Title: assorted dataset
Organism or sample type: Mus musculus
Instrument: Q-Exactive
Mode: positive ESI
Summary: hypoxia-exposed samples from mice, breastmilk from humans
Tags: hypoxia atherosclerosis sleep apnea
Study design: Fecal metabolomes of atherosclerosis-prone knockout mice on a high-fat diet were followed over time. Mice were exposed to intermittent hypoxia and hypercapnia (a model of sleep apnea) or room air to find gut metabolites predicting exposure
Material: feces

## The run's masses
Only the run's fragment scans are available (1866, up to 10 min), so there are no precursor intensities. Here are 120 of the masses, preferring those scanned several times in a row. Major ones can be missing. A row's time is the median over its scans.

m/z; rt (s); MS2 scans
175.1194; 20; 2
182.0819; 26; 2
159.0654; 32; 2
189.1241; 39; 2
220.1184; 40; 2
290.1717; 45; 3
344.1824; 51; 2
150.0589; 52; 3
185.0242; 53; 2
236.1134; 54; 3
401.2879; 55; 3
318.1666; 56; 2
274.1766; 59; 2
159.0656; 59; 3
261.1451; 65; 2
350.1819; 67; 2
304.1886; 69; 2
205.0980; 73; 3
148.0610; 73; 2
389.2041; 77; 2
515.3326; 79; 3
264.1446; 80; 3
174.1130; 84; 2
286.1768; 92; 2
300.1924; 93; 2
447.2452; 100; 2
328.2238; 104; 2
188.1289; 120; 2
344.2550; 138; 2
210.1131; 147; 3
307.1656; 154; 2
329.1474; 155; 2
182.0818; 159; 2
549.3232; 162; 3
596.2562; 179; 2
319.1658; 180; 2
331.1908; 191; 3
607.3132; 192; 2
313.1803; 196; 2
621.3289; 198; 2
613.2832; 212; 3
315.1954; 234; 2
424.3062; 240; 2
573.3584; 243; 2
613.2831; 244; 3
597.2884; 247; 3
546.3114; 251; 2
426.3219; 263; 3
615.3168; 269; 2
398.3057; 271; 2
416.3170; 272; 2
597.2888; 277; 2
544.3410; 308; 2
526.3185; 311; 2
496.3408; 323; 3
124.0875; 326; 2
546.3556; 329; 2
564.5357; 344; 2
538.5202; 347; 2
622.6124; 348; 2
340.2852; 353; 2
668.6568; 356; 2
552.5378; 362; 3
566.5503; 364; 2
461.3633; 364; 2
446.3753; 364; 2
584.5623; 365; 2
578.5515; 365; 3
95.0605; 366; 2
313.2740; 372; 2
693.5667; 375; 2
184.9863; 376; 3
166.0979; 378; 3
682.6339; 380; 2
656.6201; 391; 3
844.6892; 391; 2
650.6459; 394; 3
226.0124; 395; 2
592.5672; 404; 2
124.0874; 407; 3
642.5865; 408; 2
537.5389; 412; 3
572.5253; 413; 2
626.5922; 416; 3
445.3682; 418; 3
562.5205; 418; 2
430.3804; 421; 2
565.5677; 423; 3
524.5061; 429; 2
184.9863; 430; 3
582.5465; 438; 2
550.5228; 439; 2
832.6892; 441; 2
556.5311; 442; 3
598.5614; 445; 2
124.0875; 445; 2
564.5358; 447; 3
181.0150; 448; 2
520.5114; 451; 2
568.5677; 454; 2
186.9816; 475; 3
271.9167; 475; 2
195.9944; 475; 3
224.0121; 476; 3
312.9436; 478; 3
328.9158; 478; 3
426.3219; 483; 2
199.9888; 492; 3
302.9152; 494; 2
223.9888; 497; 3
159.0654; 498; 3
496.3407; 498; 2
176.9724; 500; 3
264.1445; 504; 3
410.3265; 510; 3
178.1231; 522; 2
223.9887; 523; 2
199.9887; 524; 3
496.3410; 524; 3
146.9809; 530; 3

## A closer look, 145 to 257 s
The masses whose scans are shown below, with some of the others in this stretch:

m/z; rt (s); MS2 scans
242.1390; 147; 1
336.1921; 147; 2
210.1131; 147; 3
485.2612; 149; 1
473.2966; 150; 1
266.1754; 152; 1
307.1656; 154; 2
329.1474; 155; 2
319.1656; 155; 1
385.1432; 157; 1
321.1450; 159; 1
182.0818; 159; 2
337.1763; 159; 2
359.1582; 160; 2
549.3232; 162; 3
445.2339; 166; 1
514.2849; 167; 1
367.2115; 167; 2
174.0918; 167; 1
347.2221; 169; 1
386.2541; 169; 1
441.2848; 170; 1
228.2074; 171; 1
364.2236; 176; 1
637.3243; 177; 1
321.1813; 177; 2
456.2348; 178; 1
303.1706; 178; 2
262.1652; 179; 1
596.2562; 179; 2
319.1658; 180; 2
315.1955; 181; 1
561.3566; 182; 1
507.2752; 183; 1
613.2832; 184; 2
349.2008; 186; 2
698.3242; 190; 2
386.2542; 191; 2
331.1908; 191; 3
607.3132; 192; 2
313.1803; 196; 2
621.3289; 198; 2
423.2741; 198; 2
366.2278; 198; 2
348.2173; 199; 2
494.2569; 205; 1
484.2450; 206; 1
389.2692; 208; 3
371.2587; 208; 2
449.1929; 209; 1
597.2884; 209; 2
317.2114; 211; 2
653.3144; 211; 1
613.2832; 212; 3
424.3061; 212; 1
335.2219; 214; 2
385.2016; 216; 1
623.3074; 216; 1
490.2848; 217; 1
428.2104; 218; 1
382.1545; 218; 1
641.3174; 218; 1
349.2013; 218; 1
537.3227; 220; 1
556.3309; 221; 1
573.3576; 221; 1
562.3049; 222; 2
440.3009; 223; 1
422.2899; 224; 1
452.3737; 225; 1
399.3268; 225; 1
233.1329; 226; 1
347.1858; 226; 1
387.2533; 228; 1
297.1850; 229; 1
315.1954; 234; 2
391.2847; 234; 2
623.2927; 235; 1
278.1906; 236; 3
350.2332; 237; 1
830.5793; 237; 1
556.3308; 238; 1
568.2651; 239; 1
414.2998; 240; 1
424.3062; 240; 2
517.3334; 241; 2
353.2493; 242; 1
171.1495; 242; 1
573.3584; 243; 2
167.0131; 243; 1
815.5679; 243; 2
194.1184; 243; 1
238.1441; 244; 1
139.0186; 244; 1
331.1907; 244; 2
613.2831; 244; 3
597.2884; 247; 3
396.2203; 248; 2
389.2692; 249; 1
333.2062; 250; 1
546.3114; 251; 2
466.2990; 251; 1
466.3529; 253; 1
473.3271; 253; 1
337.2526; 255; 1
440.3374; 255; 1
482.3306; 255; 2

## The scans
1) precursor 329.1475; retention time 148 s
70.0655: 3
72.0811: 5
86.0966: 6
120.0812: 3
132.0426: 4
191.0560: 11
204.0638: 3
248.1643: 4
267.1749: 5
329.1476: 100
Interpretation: The ion is C16H22N2NaO4+. Another ion of the same compound would help confirm this.
Fragment ions:
  m/z 329.1476 C16H22N2NaO4+ (precursor)
  m/z 248.1643 C15H22NO2+ loss of CNNaO2
  m/z 204.0638 C9H11NNaO3+ loss of C7H11NO
  m/z 191.0560 C8H10NNaO3+•
  m/z 132.0426 C6H7NNaO+ loss of C10H15NO3
  m/z 120.0812 C8H10N+
  m/z 86.0966 C5H12N+
  m/z 72.0811 C4H10N+
  m/z 70.0655 C4H8N+

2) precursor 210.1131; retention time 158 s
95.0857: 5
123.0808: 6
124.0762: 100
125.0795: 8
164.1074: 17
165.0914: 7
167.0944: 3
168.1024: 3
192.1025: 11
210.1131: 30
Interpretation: Ion C11H16NO3+, likely [M+H]+ of C11H15NO3; structure open.
Fragment ions:
  m/z 210.1131 C11H16NO3+ (precursor)
  m/z 192.1025 C11H14NO2+ loss of H2O
  m/z 165.0914 C10H13O2+ loss of CH3NO
  m/z 164.1074 C10H14NO+ loss of CH2O2
  m/z 124.0762 C7H10NO+ loss of C4H6O2
  m/z 123.0808 C8H11O+ loss of C3H5NO2
  m/z 95.0857 C7H11+ loss of C4H5NO3

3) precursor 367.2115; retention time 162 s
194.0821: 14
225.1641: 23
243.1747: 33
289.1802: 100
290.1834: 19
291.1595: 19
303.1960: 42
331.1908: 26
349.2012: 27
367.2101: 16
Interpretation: Ion C20H31O6+, likely [M+H]+ of C20H30O6; structure open.
Fragment ions:
  m/z 367.2101 C20H31O6+ (precursor)
  m/z 349.2012 C20H29O5+ loss of H2O
  m/z 331.1908 C20H27O4+ loss of 2 H2O
  m/z 303.1960 C19H27O3+ loss of CH2O2 + H2O
  m/z 291.1595 C17H23O4+ loss of C3H8O2
  m/z 289.1802 C18H25O3+ loss of C2H6O3
  m/z 243.1747 C17H23O+ loss of C3H8O5
  m/z 225.1641 C17H21+

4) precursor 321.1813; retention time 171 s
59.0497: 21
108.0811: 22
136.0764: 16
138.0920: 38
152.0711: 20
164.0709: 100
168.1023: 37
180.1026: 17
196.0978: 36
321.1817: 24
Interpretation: Best ion formula, uncertain: C17H25N2O4+. Another ion of the same compound would help confirm this.
Fragment ions:
  m/z 321.1817 C17H25N2O4+ (precursor)
  m/z 196.0978 C10H14NO3+ loss of C7H11NO
  m/z 180.1026 C10H14NO2+ loss of C7H11NO2
  m/z 168.1023 C9H14NO2+ loss of C8H11NO2
  m/z 164.0709 C9H10NO2+ loss of C8H15NO2
  m/z 152.0711 C8H10NO2+ loss of C9H15NO2
  m/z 138.0920 C8H12NO+ loss of C9H13NO3
  m/z 136.0764 C8H10NO+ loss of C9H15NO3
  m/z 108.0811 C7H10N+
  m/z 59.0497 C3H7O+

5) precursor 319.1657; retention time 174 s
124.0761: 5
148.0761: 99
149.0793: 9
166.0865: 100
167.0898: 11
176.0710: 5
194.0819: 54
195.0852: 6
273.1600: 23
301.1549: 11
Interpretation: The ion is C17H23N2O4+.
Fragment ions:
  m/z 301.1549 C17H21N2O3+ loss of H2O
  m/z 273.1600 C16H21N2O2+ loss of CH2O2
  m/z 194.0819 C10H12NO3+ loss of C7H11NO
  m/z 176.0710 C10H10NO2+ loss of C7H13NO2
  m/z 166.0865 C9H12NO2+ loss of C8H11NO2
  m/z 148.0761 C9H10NO+ loss of C8H13NO3
  m/z 124.0761 C7H10NO+ loss of C10H13NO3

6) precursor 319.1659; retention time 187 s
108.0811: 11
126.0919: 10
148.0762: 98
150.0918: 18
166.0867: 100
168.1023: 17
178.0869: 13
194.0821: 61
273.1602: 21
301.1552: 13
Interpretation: The ion is C17H23N2O4+.
Fragment ions:
  m/z 301.1552 C17H21N2O3+ loss of H2O
  m/z 273.1602 C16H21N2O2+ loss of CH2O2
  m/z 194.0821 C10H12NO3+ loss of C7H11NO
  m/z 178.0869 C10H12NO2+ loss of C7H11NO2
  m/z 168.1023 C9H14NO2+ loss of C8H9NO2
  m/z 166.0867 C9H12NO2+ loss of C8H11NO2
  m/z 150.0918 C9H12NO+ loss of C8H11NO3
  m/z 148.0762 C9H10NO+ loss of C8H13NO3
  m/z 126.0919 C7H12NO+ loss of C10H11NO3
  m/z 108.0811 C7H10N+

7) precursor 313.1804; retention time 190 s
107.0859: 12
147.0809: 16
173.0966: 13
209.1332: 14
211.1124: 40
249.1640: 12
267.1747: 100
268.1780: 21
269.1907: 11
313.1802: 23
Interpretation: The ion is C20H25O3+.
Fragment ions:
  m/z 313.1802 C20H25O3+ (precursor)
  m/z 269.1907 C19H25O+ loss of CO2
  m/z 267.1747 C19H23O+ loss of CH2O2
  m/z 249.1640 C19H21+ loss of CH2O2 + H2O
  m/z 211.1124 C15H15O+ loss of C5H10O2
  m/z 209.1332 C16H17+ loss of C4H8O3
  m/z 173.0966 C12H13O+ loss of C8H12O2
  m/z 147.0809 C10H11O+ loss of C10H14O2
  m/z 107.0859 C8H11+

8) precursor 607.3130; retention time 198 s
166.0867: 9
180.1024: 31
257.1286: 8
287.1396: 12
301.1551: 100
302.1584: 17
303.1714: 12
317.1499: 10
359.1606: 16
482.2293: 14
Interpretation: Ion C33H43N4O7+, likely [M+H]+ of C33H42N4O7; structure open. Class: Tetrapyrroles and derivatives.
Fragment ions:
  m/z 482.2293 C26H32N3O6+ loss of C7H11NO
  m/z 359.1606 C19H23N2O5+
  m/z 317.1499 C17H21N2O4+
  m/z 303.1714 C17H23N2O3+
  m/z 301.1551 C17H21N2O3+
  m/z 287.1396 C16H19N2O3+
  m/z 257.1286 C15H17N2O2+
  m/z 180.1024 C10H14NO2+
  m/z 166.0867 C9H12NO2+

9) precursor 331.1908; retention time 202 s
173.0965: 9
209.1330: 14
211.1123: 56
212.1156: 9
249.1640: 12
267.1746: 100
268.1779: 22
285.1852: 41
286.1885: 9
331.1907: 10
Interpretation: The ion is C20H27O4+. Class: Prenol lipids.
Fragment ions:
  m/z 331.1907 C20H27O4+ (precursor)
  m/z 285.1852 C19H25O2+ loss of CH2O2
  m/z 267.1746 C19H23O+ loss of CH2O2 + H2O
  m/z 249.1640 C19H21+
  m/z 211.1123 C15H15O+ loss of C5H12O3
  m/z 209.1330 C16H17+ loss of C4H10O4
  m/z 173.0965 C12H13O+ loss of C8H14O3

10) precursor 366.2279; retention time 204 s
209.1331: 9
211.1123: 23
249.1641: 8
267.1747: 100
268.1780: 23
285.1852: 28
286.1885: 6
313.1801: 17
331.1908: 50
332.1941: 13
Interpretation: Ion C20H32NO5+, likely [M+NH4]+ of C20H28O5; structure open. Class: Prenol lipids.
Fragment ions:
  m/z 331.1908 C20H27O4+ loss of H2O + NH3
  m/z 313.1801 C20H25O3+ loss of 2 H2O + NH3
  m/z 285.1852 C19H25O2+
  m/z 267.1747 C19H23O+
  m/z 249.1641 C19H21+

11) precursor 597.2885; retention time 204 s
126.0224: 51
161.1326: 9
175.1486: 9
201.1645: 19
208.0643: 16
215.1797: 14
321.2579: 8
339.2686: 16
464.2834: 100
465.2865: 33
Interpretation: Taurochenodeoxycholic acid 3-sulfate, CC(CCC(=O)NCCS(=O)(=O)O)C1CCC2C3C(O)CC4CC(OS(=O)(=O)O)CCC4(C)C3CCC12C or a close isomer (C26H45NO9S2, [M+NH4]+). Class: Steroids and steroid derivatives.
Chance of each structure for C26H45NO9S2 [M+NH4]+:
  38% Taurochenodeoxycholic acid 3-sulfate, CC(CCC(=O)NCCS(=O)(=O)O)C1CCC2C3C(O)CC4CC(OS(=O)(=O)O)CCC4(C)C3CCC12C
  12% Taurochenodeoxycholic acid 7-sulfate, CC(CCC(=O)NCCS(=O)(=O)O)C1CCC2C3C(OS(=O)(=O)O)CC4CC(O)CCC4(C)C3CCC12C
  9% taurodeoxycholic acid 3-sulfate, CC(CCC(=O)NCCS(=O)(=O)O)C1CCC2C3CCC4CC(OS(=O)(=O)O)CCC4(C)C3CC(O)C12C
  41% none of these
Fragment ions:
  m/z 339.2686 C24H35O+
  m/z 215.1797 C16H23+
  m/z 208.0643 C7H14NO4S+
  m/z 201.1645 C15H21+
  m/z 175.1486 C13H19+
  m/z 161.1326 C12H17+
  m/z 126.0224 C2H8NO3S+

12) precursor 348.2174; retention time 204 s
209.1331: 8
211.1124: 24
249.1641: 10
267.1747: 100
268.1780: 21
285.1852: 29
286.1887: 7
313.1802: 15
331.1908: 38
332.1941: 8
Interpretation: Ion C20H30NO4+, likely [M+NH4]+ of C20H26O4; structure open.
Chance of each structure for C20H26O4 [M+NH4]+:
  7% C=C(CO)c1ccc2c(c1)C(O)CC1C(C)(C(=O)O)CCCC21C
  3% 15-Hydroxy-7-oxodehydroabietic acid, CC(C)(O)c1ccc2c(c1)C(=O)CC1C(C)(C(=O)O)CCCC21C
  90% none of these
Fragment ions:
  m/z 331.1908 C20H27O4+ loss of NH3
  m/z 313.1802 C20H25O3+ loss of H2O + NH3
  m/z 285.1852 C19H25O2+ loss of CH5NO2
  m/z 267.1747 C19H23O+
  m/z 249.1641 C19H21+

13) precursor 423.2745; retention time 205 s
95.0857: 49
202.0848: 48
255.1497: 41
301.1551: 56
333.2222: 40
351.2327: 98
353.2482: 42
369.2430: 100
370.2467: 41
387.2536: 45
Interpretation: Ion C24H39O6+, likely [M+H]+ of C24H38O6; structure open. Class: Steroids and steroid derivatives.
Chance of each structure for C24H38O6 [M+H]+:
  23% CC(CCC(=O)O)C1CCC2C3C(O)CC4CC(O)CCC4(C)C3C(=O)C(O)C12C
  14% CC(CCC(=O)O)C1CCC2C3C(=O)C(O)C4CC(O)CCC4(C)C3CC(O)C12C
  4% CC(CCC(=O)O)C1CCC2C3C(O)CC4CC(O)CCC4(C)C3(O)CC(=O)C12C
  59% none of these
Fragment ions:
  m/z 387.2536 C24H35O4+ loss of 2 H2O
  m/z 369.2430 C24H33O3+ loss of 3 H2O
  m/z 351.2327 C24H31O2+
  m/z 333.2222 C24H29O+
  m/z 95.0857 C7H11+

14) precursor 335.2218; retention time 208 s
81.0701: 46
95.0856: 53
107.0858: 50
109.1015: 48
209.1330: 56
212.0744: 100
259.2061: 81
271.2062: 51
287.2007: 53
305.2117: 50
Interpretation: The ion is C20H31O4+.
Fragment ions:
  m/z 305.2117 C19H29O3+ loss of CH2O
  m/z 287.2007 C19H27O2+ loss of CH4O2
  m/z 271.2062 C19H27O+ loss of CH2O2 + H2O
  m/z 259.2061 C18H27O+ loss of C2H4O3
  m/z 109.1015 C8H13+
  m/z 107.0858 C8H11+
  m/z 95.0856 C7H11+
  m/z 81.0701 C6H9+

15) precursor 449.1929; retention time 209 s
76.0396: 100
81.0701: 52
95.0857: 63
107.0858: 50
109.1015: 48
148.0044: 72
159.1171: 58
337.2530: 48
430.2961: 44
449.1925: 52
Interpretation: Small ions: 159.1171 C12H15+, 109.1015 C8H13+, 107.0858 C8H11+, 95.0857 C7H11+, 81.0701 C6H9+, 76.0396 C2H6NO2+.

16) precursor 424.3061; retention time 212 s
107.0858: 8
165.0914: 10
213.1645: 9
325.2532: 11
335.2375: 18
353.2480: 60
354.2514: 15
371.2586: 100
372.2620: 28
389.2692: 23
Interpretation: Likely 3-alpha-7-beta-12-keto, CC(CCC(=O)O)C1CCC2C3C(O)CC4CC(O)CCC4(C)C3CC(=O)C12C or a close isomer (C24H38O5, [M+NH4]+). Class: Steroids and steroid derivatives.
Chance of each structure for C24H38O5 [M+NH4]+:
  47% 3-alpha-7-beta-12-keto, CC(CCC(=O)O)C1CCC2C3C(O)CC4CC(O)CCC4(C)C3CC(=O)C12C
  5% CC(CCC(=O)O)C1CCC2C3C(=O)C(O)C4CC(O)CCC4(C)C3CCC12C
  4% 3alpha,12beta-Dihydroxy-11-oxo-5beta-cholan-24-oic Acid, CC(CCC(=O)O)C1CCC2C3CCC4CC(O)CCC4(C)C3C(=O)C(O)C12C
  3% CC(CCC(=O)O)C1CCC2C3OC(=O)CC4CC(O)CCC4(C)C3CCC12C
  3% CC(CCC(=O)O)C1CC(=O)C2C3CCC4CC(O)CCC4(C)C3CC(O)C12C
  38% none of these
Fragment ions:
  m/z 389.2692 C24H37O4+ loss of H2O + NH3
  m/z 371.2586 C24H35O3+ loss of 2 H2O + NH3
  m/z 353.2480 C24H33O2+
  m/z 335.2375 C24H31O+
  m/z 325.2532 C23H33O+
  m/z 213.1645 C16H21+
  m/z 165.0914 C10H13O2+
  m/z 107.0858 C8H11+

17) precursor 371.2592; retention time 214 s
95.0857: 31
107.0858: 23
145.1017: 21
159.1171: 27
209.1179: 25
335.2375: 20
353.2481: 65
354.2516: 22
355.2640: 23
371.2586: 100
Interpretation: Elutes with scan 16, and the two masses fit one molecule, C24H38O5, as [M+NH4]+ there and [M+H-2H2O]+ here. That would make the ion C24H35O3+.
Fragment ions:
  m/z 371.2586 C24H35O3+ (precursor)
  m/z 353.2481 C24H33O2+ loss of H2O
  m/z 335.2375 C24H31O+ loss of 2 H2O
  m/z 209.1179 C12H17O3+ loss of C12H18
  m/z 159.1171 C12H15+
  m/z 145.1017 C11H13+
  m/z 107.0858 C8H11+
  m/z 95.0857 C7H11+

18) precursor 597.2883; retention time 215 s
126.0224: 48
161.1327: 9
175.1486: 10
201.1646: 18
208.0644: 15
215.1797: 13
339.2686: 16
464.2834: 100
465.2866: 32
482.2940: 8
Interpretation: Taurochenodeoxycholic acid 3-sulfate, CC(CCC(=O)NCCS(=O)(=O)O)C1CCC2C3C(O)CC4CC(OS(=O)(=O)O)CCC4(C)C3CCC12C or a close isomer (C26H45NO9S2, [M+NH4]+).
Chance of each structure for C26H45NO9S2 [M+NH4]+:
  38% Taurochenodeoxycholic acid 3-sulfate, CC(CCC(=O)NCCS(=O)(=O)O)C1CCC2C3C(O)CC4CC(OS(=O)(=O)O)CCC4(C)C3CCC12C
  12% Taurochenodeoxycholic acid 7-sulfate, CC(CCC(=O)NCCS(=O)(=O)O)C1CCC2C3C(OS(=O)(=O)O)CC4CC(O)CCC4(C)C3CCC12C
  9% taurodeoxycholic acid 3-sulfate, CC(CCC(=O)NCCS(=O)(=O)O)C1CCC2C3CCC4CC(OS(=O)(=O)O)CCC4(C)C3CC(O)C12C
  41% none of these
Fragment ions:
  m/z 339.2686 C24H35O+
  m/z 215.1797 C16H23+
  m/z 208.0644 C7H14NO4S+
  m/z 201.1646 C15H21+
  m/z 175.1486 C13H19+
  m/z 161.1327 C12H17+
  m/z 126.0224 C2H8NO3S+

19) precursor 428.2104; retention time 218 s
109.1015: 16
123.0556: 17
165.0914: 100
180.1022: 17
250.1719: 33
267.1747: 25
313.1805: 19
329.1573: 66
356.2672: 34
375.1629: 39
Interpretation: Ion C21H34NO6S+, likely [M+H]+ of C21H33NO6S; structure open. A better scan would help confirm this.
Chance of each structure for C21H33NO6S [M+H]+:
  16% Cc1c(C)c2c(c(C)c1O)CCC(C)(CCCC(C)C(=O)NCCS(=O)(=O)O)O2 (in silico)
  84% none of these
Fragment ions:
  m/z 375.1629 C21H27O4S+ loss of 2 H2O + NH3
  m/z 329.1573 C20H25O2S+
  m/z 313.1805 C20H25O3+
  m/z 267.1747 C19H23O+
  m/z 250.1719 C19H22+•
  m/z 180.1022 C10H14NO2+
  m/z 165.0914 C10H13O2+
  m/z 109.1015 C8H13+

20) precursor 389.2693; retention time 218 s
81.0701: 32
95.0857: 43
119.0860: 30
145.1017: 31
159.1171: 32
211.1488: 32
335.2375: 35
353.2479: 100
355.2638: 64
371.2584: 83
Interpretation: Comes out with scan 16, and the two masses fit one molecule, C24H38O5, as [M+NH4]+ there and [M+H-H2O]+ here. The ion is then C24H37O4+.
Fragment ions:
  m/z 371.2584 C24H35O3+ loss of H2O
  m/z 353.2479 C24H33O2+ loss of 2 H2O
  m/z 335.2375 C24H31O+ loss of 3 H2O
  m/z 211.1488 C16H19+ loss of C8H18O4
  m/z 159.1171 C12H15+
  m/z 145.1017 C11H13+
  m/z 119.0860 C9H11+
  m/z 95.0857 C7H11+
  m/z 81.0701 C6H9+

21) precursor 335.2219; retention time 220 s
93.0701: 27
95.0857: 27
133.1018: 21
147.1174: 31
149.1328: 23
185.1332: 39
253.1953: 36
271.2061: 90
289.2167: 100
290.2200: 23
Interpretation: Ion C20H31O4+, likely [M+H]+ of C20H30O4; structure open.
Chance of each structure for C20H30O4 [M+H]+:
  16% Agathic acid, C=C1CCC2C(C)(C(=O)O)CCCC2(C)C1CCC(C)=CC(=O)O
  11% C=CC1(C)CC(O)C2(CCC3C(C)(C(=O)O)CCCC3(C)C2=O)C1
  7% CC1(C(=O)O)CCCC2(C)C3CCC4CC3(CCC12)CC4C(=O)O
  66% none of these
Fragment ions:
  m/z 289.2167 C19H29O2+ loss of CH2O2
  m/z 271.2061 C19H27O+ loss of CH2O2 + H2O
  m/z 253.1953 C19H25+
  m/z 185.1332 C14H17+ loss of C6H14O4
  m/z 149.1328 C11H17+ loss of C9H14O4
  m/z 147.1174 C11H15+ loss of C9H16O4
  m/z 133.1018 C10H13+
  m/z 95.0857 C7H11+
  m/z 93.0701 C7H9+

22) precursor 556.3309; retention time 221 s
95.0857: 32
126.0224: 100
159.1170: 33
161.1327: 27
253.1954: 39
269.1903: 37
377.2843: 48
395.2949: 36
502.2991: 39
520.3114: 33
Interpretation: Ion C29H50NO7S+, likely [M+H]+ of C29H49NO7S; structure open. Class: Steroids and steroid derivatives.
Fragment ions:
  m/z 520.3114 C29H46NO5S+ loss of 2 H2O
  m/z 502.2991 C29H44NO4S+ loss of 3 H2O
  m/z 395.2949 C27H39O2+
  m/z 377.2843 C27H37O+
  m/z 269.1903 C19H25O+
  m/z 253.1954 C19H25+
  m/z 161.1327 C12H17+
  m/z 159.1170 C12H15+
  m/z 126.0224 C2H8NO3S+
  m/z 95.0857 C7H11+

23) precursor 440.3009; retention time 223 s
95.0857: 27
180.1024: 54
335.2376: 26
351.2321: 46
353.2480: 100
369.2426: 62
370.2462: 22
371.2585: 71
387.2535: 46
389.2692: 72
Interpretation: The ion is C24H42NO6+. Class: Steroids and steroid derivatives.
Fragment ions:
  m/z 387.2535 C24H35O4+ loss of 2 H2O + NH3
  m/z 369.2426 C24H33O3+
  m/z 351.2321 C24H31O2+
  m/z 180.1024 C10H14NO2+
  m/z 95.0857 C7H11+

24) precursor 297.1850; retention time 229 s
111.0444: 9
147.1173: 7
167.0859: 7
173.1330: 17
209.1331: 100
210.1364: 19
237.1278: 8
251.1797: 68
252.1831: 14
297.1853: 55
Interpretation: The ion is C20H25O2+.
Fragment ions:
  m/z 297.1853 C20H25O2+ (precursor)
  m/z 251.1797 C19H23+ loss of CH2O2
  m/z 237.1278 C17H17O+ loss of C3H8O
  m/z 209.1331 C16H17+ loss of C4H8O2
  m/z 173.1330 C13H17+ loss of C7H8O2
  m/z 167.0859 C13H11+ loss of C7H14O2
  m/z 147.1173 C11H15+ loss of C9H10O2
  m/z 111.0444 C6H7O2+ loss of C14H18

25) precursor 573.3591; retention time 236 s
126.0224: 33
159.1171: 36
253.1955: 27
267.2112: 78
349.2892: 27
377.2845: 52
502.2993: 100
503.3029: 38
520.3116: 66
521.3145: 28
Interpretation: Ion C29H53N2O7S+, likely [M+NH4]+ of C29H49NO7S; structure open. Class: Steroids and steroid derivatives.
Fragment ions:
  m/z 520.3116 C29H46NO5S+ loss of 2 H2O + NH3
  m/z 502.2993 C29H44NO4S+
  m/z 267.2112 C20H27+
  m/z 253.1955 C19H25+
  m/z 159.1171 C12H15+
  m/z 126.0224 C2H8NO3S+

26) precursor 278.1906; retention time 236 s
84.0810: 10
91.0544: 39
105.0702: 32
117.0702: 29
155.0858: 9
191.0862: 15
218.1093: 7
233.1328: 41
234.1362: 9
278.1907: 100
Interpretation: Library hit: Amitriptyline; C20H23N; [M+H]+; CN(C)CCC=C1c2ccccc2CCc2ccccc21.
Fragment ions:
  m/z 278.1907 C20H24N+ (precursor)
  m/z 233.1328 C18H17+ loss of C2H7N
  m/z 218.1093 C17H14+•
  m/z 191.0862 C15H11+ loss of C5H13N
  m/z 155.0858 C12H11+ loss of C8H13N
  m/z 117.0702 C9H9+ loss of C11H15N
  m/z 105.0702 C8H9+ loss of C12H15N
  m/z 91.0544 C7H7+ benzyl/tropylium
  m/z 84.0810 C5H10N+ loss of C15H14

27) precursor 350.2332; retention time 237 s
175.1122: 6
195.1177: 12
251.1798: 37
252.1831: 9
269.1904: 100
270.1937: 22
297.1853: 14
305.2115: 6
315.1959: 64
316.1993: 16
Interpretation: [M+NH4]+ of C20H28O4; a weak lead is CC(C)(O)c1ccc2c(c1)C(O)CC1C(C)(C(=O)O)CCCC21C or something close to it.
Chance of each structure for C20H28O4 [M+NH4]+:
  28% CC(C)(O)c1ccc2c(c1)C(O)CC1C(C)(C(=O)O)CCCC21C
  12% CC(CO)c1ccc2c(c1)C(O)CC1C(C)(C(=O)O)CCCC21C
  5% 1beta,7beta-Dihydroxydehydroabietic acid, CC(C)c1ccc2c(c1)C(O)CC1C(C)(C(=O)O)CCC(O)C21C
  3% CC(C)(O)c1ccc2c(c1)CCC1C(C)(C(=O)O)CCC(O)C21C
  3% CC(O)(CO)c1ccc2c(c1)CCC1C(C)(C(=O)O)CCCC21C
  49% none of these
Fragment ions:
  m/z 315.1959 C20H27O3+ loss of H2O + NH3
  m/z 305.2115 C19H29O3+ loss of CH3NO
  m/z 297.1853 C20H25O2+ loss of 2 H2O + NH3
  m/z 269.1904 C19H25O+
  m/z 251.1798 C19H23+
  m/z 175.1122 C12H15O+ loss of C8H17NO3

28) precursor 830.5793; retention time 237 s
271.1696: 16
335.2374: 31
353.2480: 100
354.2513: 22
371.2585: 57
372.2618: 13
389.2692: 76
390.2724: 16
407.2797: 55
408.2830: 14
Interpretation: Likely 3-Dehydrocholic acid, CC(CCC(=O)O)C1CCC2C3C(O)CC4CC(=O)CCC4(C)C3CC(O)C12C or a close isomer (C24H38O5, [2M+NH4]+). Another ion of the same compound would help confirm this.
Fragment ions:
  m/z 407.2797 C24H39O5+
  m/z 389.2692 C24H37O4+
  m/z 371.2585 C24H35O3+
  m/z 353.2480 C24H33O2+
  m/z 335.2374 C24H31O+
  m/z 271.1696 C18H23O2+

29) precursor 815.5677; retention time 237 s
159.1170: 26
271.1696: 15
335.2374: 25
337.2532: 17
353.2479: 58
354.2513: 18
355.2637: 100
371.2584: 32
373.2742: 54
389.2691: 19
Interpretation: Small ions: 159.1170 C12H15+.

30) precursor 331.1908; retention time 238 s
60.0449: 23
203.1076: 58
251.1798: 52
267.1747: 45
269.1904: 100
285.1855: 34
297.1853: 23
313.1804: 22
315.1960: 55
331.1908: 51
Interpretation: The ion is C20H27O4+.
Fragment ions:
  m/z 331.1908 C20H27O4+ (precursor)
  m/z 313.1804 C20H25O3+ loss of H2O
  m/z 285.1855 C19H25O2+ loss of CH2O2
  m/z 269.1904 C19H25O+ loss of CH2O3
  m/z 267.1747 C19H23O+ loss of CH2O2 + H2O
  m/z 251.1798 C19H23+ loss of CH4O4
  m/z 203.1076 C13H15O2+ loss of C7H12O2

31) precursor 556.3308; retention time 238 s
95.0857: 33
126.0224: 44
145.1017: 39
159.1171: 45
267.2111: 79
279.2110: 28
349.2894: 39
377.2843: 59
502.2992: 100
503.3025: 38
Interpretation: Appears at about the same time as scan 25, and together they fit one molecule, C29H49NO7S, as [M+NH4]+ there and [M+H]+ here. That would make the ion C29H50NO7S+.
Fragment ions:
  m/z 502.2992 C29H44NO4S+ loss of 3 H2O
  m/z 377.2843 C27H37O+
  m/z 349.2894 C26H37+
  m/z 279.2110 C21H27+
  m/z 267.2111 C20H27+
  m/z 159.1171 C12H15+
  m/z 145.1017 C11H13+
  m/z 126.0224 C2H8NO3S+
  m/z 95.0857 C7H11+

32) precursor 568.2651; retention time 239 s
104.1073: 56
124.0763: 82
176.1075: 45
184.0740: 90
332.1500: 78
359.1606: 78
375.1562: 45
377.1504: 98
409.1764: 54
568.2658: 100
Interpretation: Candidate ion formulas, none certain: C30H38N3O8+ 0.13. Small ions: 124.0763 C7H10NO+, 104.1073 C5H14NO+.

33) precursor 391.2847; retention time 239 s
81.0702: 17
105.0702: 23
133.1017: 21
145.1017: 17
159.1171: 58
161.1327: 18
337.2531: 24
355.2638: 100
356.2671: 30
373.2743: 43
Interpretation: The ion is C24H39O4+. Class: Steroids and steroid derivatives.
Fragment ions:
  m/z 373.2743 C24H37O3+ loss of H2O
  m/z 355.2638 C24H35O2+ loss of 2 H2O
  m/z 337.2531 C24H33O+ loss of 3 H2O
  m/z 161.1327 C12H17+
  m/z 159.1171 C12H15+
  m/z 145.1017 C11H13+
  m/z 133.1017 C10H13+
  m/z 105.0702 C8H9+
  m/z 81.0702 C6H9+

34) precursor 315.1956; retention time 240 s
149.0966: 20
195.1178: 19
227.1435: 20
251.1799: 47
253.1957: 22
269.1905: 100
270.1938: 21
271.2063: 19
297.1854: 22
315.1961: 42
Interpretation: Comes out with scan 27, and the two masses fit one molecule, C20H28O4, as [M+NH4]+ there and [M+H-H2O]+ here. That would make the ion C20H27O3+.
Fragment ions:
  m/z 315.1961 C20H27O3+ (precursor)
  m/z 297.1854 C20H25O2+ loss of H2O
  m/z 271.2063 C19H27O+ loss of CO2
  m/z 269.1905 C19H25O+ loss of CH2O2
  m/z 253.1957 C19H25+ loss of CH2O3
  m/z 251.1799 C19H23+ loss of CH2O2 + H2O
  m/z 227.1435 C16H19O+ loss of C4H8O2
  m/z 195.1178 C15H15+ loss of C5H12O3
  m/z 149.0966 C10H13O+ loss of C10H14O2

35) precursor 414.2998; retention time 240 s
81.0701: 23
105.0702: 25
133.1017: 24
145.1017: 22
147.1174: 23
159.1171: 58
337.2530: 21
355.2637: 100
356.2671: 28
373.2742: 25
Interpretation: [M+H-2H2O]+ of C26H43NO5; a weak lead is Glycoursodeoxycholic acid, CC(CCC(=O)NCC(=O)O)C1CCC2C3C(O)CC4CC(O)CCC4(C)C3CCC12C or something close to it. Class: Steroids and steroid derivatives.
Chance of each structure:
  20% Glycoursodeoxycholic acid, CC(CCC(=O)NCC(=O)O)C1CCC2C3C(O)CC4CC(O)CCC4(C)C3CCC12C as [M+H-2H2O]+
  8% Glycohyodeoxycholic acid, CC(CCC(=O)NCC(=O)O)C1CCC2C3CC(O)C4CC(O)CCC4(C)C3CCC12C as [M+H-2H2O]+
  7% CC(CCC(=O)O)C1CCC2C3C(O)CC4CC(OC(=O)CN)CCC4(C)C3CCC12C as [M+H-2H2O]+
  4% CC(CCC(=O)NCC(=O)O)C1CCC2C3CC=C4CC(O)CCC4(C)C3CCC12C as [M+H-H2O]+
  61% none of these
Fragment ions:
  m/z 373.2742 C24H37O3+ loss of C2H3N
  m/z 355.2637 C24H35O2+ loss of C2H5NO
  m/z 337.2530 C24H33O+ loss of C2H7NO2
  m/z 159.1171 C12H15+
  m/z 147.1174 C11H15+
  m/z 145.1017 C11H13+
  m/z 133.1017 C10H13+
  m/z 105.0702 C8H9+
  m/z 81.0701 C6H9+

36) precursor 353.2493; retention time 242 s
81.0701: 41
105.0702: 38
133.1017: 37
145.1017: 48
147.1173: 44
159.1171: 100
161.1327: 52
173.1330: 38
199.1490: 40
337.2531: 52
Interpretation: Best ion formula, uncertain: C24H33O2+. A better scan would help confirm this.
Fragment ions:
  m/z 199.1490 C15H19+ loss of C9H14O2
  m/z 173.1330 C13H17+ loss of C11H16O2
  m/z 161.1327 C12H17+ loss of C12H16O2
  m/z 159.1171 C12H15+ loss of C12H18O2
  m/z 147.1173 C11H15+
  m/z 145.1017 C11H13+
  m/z 133.1017 C10H13+
  m/z 105.0702 C8H9+
  m/z 81.0701 C6H9+

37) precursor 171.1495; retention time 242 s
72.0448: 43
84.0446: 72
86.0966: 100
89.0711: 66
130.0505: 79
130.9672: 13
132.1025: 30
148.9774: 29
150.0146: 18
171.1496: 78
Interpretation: Ion C9H19N2O+, likely [M+H]+ of C9H18N2O; structure open. A better scan would help confirm this.
Fragment ions:
  m/z 171.1496 C9H19N2O+ (precursor)
  m/z 89.0711 C3H9N2O+ loss of C6H10
  m/z 86.0966 C5H12N+ loss of C4H7NO
  m/z 84.0446 C4H6NO+ loss of C5H13N
  m/z 72.0448 C3H6NO+ loss of C6H13N

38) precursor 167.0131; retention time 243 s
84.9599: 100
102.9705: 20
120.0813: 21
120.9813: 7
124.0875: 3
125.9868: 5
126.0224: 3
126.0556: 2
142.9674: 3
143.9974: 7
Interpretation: Probably not a sample metabolite as such: calcium adduct ion, CaC5H7N2O2+. A better scan would help confirm this.

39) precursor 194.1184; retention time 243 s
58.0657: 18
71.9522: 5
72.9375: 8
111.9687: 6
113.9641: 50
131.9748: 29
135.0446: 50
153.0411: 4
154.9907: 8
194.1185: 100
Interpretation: Tentatively (4-carboxyphenyl)methyl-trimethylazanium, C[N+](C)(C)Cc1ccc(C(=O)O)cc1 (C11H16NO2, [M]+).

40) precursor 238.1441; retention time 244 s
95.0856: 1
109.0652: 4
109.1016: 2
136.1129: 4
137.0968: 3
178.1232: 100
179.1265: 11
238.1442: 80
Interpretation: Ion C13H20NO3+, likely [M+H]+ of C13H19NO3; structure open.
Fragment ions:
  m/z 238.1442 C13H20NO3+ (precursor)
  m/z 178.1232 C11H16NO+ loss of C2H4O2
  m/z 136.1129 C9H14N+ loss of C4H6O3

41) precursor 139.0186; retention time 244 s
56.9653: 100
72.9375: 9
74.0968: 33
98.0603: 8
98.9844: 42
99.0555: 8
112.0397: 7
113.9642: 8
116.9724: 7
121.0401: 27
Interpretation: Unknown.

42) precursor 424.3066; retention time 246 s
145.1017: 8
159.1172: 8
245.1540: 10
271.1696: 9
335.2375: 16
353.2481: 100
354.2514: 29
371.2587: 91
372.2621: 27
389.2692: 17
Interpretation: Elutes with scan 28, and together they fit one molecule, C24H38O5, as [2M+NH4]+ there and [M+NH4]+ here. Likely 3-Dehydrocholic acid, CC(CCC(=O)O)C1CCC2C3C(O)CC4CC(=O)CCC4(C)C3CC(O)C12C or a close isomer (C24H38O5, [M+NH4]+). Class: Steroids and steroid derivatives.
Chance of each structure for C24H38O5 [M+NH4]+:
  38% 3-Dehydrocholic acid, CC(CCC(=O)O)C1CCC2C3C(O)CC4CC(=O)CCC4(C)C3CC(O)C12C
  62% none of these
Fragment ions:
  m/z 389.2692 C24H37O4+ loss of H2O + NH3
  m/z 371.2587 C24H35O3+ loss of 2 H2O + NH3
  m/z 353.2481 C24H33O2+
  m/z 335.2375 C24H31O+
  m/z 159.1172 C12H15+
  m/z 145.1017 C11H13+

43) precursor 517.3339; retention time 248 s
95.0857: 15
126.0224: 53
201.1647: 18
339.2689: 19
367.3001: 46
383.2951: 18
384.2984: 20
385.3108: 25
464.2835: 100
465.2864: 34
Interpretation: Tentative: Taurochenodeoxycholic acid (C26H45NO6S, [M+NH4]+), CC(CCC(=O)NCCS(=O)(=O)O)C1CCC2C3C(O)CC4CC(O)CCC4(C)C3CCC12C, or a close isomer. The isomer CSCCC(NC(CO)C1(O)CCC2C3CCC4CC(O)CCC4(C)C3C(O)CC21C)C(=O)O fits about as well. (Steroids and steroid derivatives).
Fragment ions:
  m/z 464.2835 C26H42NO4S+ loss of 2 H2O + NH3
  m/z 339.2689 C24H35O+
  m/z 201.1647 C15H21+
  m/z 126.0224 C2H8NO3S+
  m/z 95.0857 C7H11+

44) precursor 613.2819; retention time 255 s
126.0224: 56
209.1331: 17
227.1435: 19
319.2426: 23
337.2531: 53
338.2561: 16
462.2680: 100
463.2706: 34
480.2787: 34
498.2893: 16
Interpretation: [M+NH4]+ of C26H45NO10S2; a weak lead is 3-Sulfocholyltaurine, CC(CCC(=O)NCCS(=O)(=O)O)C1CCC2C3C(O)CC4CC(OS(=O)(=O)O)CCC4(C)C3CC(O)C12C or something close to it.
Chance of each structure for C26H45NO10S2 [M+NH4]+:
  28% 3-Sulfocholyltaurine, CC(CCC(=O)NCCS(=O)(=O)O)C1CCC2C3C(O)CC4CC(OS(=O)(=O)O)CCC4(C)C3CC(O)C12C
  14% CC(CCC(=O)NCCS(=O)(=O)O)C1CCC2C3C(OS(=O)(=O)O)CC4CC(O)CCC4(C)C3CC(O)C12C
  3% CC(CCC(=O)NCCS(=O)(=O)O)C1CCC2C3C(O)CC4CC(O)CCC4(C)C3CC(OS(=O)(=O)O)C12C (in silico)
  55% none of these
Fragment ions:
  m/z 227.1435 C16H19O+
  m/z 126.0224 C2H8NO3S+

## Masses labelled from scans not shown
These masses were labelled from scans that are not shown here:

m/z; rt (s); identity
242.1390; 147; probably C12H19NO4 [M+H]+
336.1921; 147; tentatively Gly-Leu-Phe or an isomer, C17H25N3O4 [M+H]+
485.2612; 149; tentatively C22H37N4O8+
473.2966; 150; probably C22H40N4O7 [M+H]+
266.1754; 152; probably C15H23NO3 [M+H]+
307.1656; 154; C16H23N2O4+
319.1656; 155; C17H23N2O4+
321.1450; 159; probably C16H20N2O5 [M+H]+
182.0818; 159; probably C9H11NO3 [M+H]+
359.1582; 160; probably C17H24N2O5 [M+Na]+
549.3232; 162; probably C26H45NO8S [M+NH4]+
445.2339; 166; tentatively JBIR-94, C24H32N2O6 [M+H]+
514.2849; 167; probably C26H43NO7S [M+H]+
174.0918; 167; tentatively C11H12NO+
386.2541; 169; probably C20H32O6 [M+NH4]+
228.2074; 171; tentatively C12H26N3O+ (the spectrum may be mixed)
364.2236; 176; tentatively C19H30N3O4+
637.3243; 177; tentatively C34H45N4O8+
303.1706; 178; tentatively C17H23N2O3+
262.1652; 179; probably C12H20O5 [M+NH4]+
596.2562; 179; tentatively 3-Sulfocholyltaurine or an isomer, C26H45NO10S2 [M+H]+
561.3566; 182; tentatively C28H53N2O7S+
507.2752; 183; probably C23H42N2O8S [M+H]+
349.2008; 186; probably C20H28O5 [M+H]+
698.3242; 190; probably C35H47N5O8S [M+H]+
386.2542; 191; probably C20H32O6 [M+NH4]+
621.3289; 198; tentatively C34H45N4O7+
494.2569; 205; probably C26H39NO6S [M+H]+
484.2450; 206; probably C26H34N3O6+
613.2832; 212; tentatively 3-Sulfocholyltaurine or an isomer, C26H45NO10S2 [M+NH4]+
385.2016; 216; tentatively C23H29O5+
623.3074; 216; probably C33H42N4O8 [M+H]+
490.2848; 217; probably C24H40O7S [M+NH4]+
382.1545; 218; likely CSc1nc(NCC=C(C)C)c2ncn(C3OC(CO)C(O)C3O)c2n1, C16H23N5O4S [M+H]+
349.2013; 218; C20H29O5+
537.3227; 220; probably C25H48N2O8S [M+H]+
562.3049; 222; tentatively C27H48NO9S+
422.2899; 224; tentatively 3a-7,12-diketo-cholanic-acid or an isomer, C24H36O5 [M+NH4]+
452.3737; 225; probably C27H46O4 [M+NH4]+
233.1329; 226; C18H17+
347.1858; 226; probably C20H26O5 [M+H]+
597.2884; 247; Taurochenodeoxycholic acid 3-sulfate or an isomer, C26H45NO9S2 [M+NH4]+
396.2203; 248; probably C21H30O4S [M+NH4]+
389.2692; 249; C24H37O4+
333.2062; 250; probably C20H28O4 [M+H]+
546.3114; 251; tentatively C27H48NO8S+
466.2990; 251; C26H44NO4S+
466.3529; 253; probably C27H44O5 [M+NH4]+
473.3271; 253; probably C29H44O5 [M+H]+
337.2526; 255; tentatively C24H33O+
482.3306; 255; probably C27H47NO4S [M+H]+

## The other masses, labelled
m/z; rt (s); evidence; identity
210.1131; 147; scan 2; probably C11H15NO3 [M+H]+
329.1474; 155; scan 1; probably C16H22N2NaO4+
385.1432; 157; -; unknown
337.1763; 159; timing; probably [M+H]+ of the molecule that gives 359.1582 (C17H24N2O5)
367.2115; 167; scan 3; probably C20H30O6 [M+H]+
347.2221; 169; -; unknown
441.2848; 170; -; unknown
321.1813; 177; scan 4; tentatively C17H25N2O4+
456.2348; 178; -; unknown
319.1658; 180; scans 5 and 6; C17H23N2O4+
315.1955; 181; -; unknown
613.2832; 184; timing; probably [M+NH4]+ of the molecule that gives 596.2562 (tentatively 3-Sulfocholyltaurine or an isomer)
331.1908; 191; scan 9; C20H27O4+
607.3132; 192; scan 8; probably C33H42N4O7 [M+H]+
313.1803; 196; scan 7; C20H25O3+
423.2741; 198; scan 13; probably C24H38O6 [M+H]+
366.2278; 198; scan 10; probably C20H28O5 [M+NH4]+
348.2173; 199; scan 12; probably C20H26O4 [M+NH4]+
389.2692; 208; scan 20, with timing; probably [M+H-H2O]+ of the molecule that gives 424.3061 (likely 3-alpha-7-beta-12-keto or an isomer)
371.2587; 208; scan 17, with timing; probably [M+H-2H2O]+ of the molecule that gives 424.3061 (likely 3-alpha-7-beta-12-keto or an isomer)
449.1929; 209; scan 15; unknown
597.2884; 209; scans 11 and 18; Taurochenodeoxycholic acid 3-sulfate or an isomer, C26H45NO9S2 [M+NH4]+
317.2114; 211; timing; probably [M+H-H2O]+ of the molecule that gives 335.2219 (C20H30O4)
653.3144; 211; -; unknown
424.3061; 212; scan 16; likely 3-alpha-7-beta-12-keto or an isomer, C24H38O5 [M+NH4]+
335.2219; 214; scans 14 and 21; probably C20H30O4 [M+H]+
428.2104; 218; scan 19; probably C21H33NO6S [M+H]+
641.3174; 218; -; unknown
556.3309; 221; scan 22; probably C29H49NO7S [M+H]+
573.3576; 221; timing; probably [M+NH4]+ of the molecule that gives 556.3309 (C29H49NO7S)
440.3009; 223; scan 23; C24H42NO6+
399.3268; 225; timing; probably [M+H-2H2O]+ of the molecule that gives 452.3737 (C27H46O4)
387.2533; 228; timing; probably [M+H-H2O]+ of the molecule that gives 422.2899 (tentatively 3a-7,12-diketo-cholanic-acid or an isomer)
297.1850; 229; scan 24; C20H25O2+
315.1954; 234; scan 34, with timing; probably [M+H-H2O]+ of the molecule that gives 350.2332 (C20H28O4)
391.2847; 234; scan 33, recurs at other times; C24H39O4+ (perhaps background, or a peak's tail)
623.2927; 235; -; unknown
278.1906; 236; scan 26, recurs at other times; putatively Amitriptyline, C20H23N [M+H]+ (perhaps background, or a peak's tail)
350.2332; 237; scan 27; tentatively CC(C)(O)c1ccc2c(c1)C(O)CC1C(C)(C(=O)O)CCCC21C or an isomer, C20H28O4 [M+NH4]+
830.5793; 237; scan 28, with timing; probably [2M+NH4]+ of the molecule that gives 424.3062 (likely 3-Dehydrocholic acid or an isomer)
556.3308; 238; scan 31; probably C29H49NO7S [M+H]+
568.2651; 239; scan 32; unknown
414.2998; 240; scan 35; tentatively Glycoursodeoxycholic acid or an isomer, C26H43NO5 [M+H-2H2O]+
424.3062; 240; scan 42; likely 3-Dehydrocholic acid or an isomer, C24H38O5 [M+NH4]+
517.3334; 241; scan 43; tentatively Taurochenodeoxycholic acid or an isomer, C26H45NO6S [M+NH4]+
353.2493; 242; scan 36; tentatively C24H33O2+
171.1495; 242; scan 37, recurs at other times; probably C9H18N2O [M+H]+ (perhaps background, or a peak's tail)
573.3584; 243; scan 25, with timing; probably [M+NH4]+ of the molecule that gives 556.3308 (C29H49NO7S)
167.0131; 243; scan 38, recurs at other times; probably a calcium adduct ion (perhaps background, or a peak's tail)
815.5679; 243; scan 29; unknown
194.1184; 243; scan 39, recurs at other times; tentatively (4-carboxyphenyl)methyl-trimethylazanium, C11H16NO2 [M]+, usually a lab contaminant (perhaps background, or a peak's tail)
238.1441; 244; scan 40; probably C13H19NO3 [M+H]+
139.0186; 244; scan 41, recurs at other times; unknown (perhaps background, or a peak's tail)
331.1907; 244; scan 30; C20H27O4+
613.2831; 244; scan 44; tentatively 3-Sulfocholyltaurine or an isomer, C26H45NO10S2 [M+NH4]+
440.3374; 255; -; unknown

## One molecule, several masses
- At 160 s, 2 masses probably come from one molecule, C17H24N2O5: 359.1582 [M+Na]+ and 337.1763 [M+H]+.
- At 179 s, 2 masses probably come from one molecule, tentatively 3-Sulfocholyltaurine or an isomer (C26H45NO10S2): 596.2562 [M+H]+ and 613.2832 [M+NH4]+.
- At 212 s, 3 masses probably come from one molecule, likely 3-alpha-7-beta-12-keto or an isomer (C24H38O5): 424.3061 [M+NH4]+, 389.2692 [M+H-H2O]+ and 371.2587 [M+H-2H2O]+.
- At 214 s, 2 masses probably come from one molecule, C20H30O4: 335.2219 [M+H]+ and 317.2114 [M+H-H2O]+.
- At 221 s, 2 masses probably come from one molecule, C29H49NO7S: 556.3309 [M+H]+ and 573.3576 [M+NH4]+.
- At 224 s, 2 masses probably come from one molecule, tentatively 3a-7,12-diketo-cholanic-acid or an isomer (C24H36O5): 422.2899 [M+NH4]+ and 387.2533 [M+H-H2O]+.
- At 225 s, 2 masses probably come from one molecule, C27H46O4: 452.3737 [M+NH4]+ and 399.3268 [M+H-2H2O]+.
- At 237 s, 2 masses probably come from one molecule, tentatively CC(C)(O)c1ccc2c(c1)C(O)CC1C(C)(C(=O)O)CCCC21C or an isomer (C20H28O4): 350.2332 [M+NH4]+ and 315.1954 [M+H-H2O]+.
- At 238 s, 2 masses probably come from one molecule, C29H49NO7S: 556.3308 [M+H]+ and 573.3584 [M+NH4]+.
- At 240 s, 2 masses probably come from one molecule, likely 3-Dehydrocholic acid or an isomer (C24H38O5): 424.3062 [M+NH4]+ and 830.5793 [2M+NH4]+.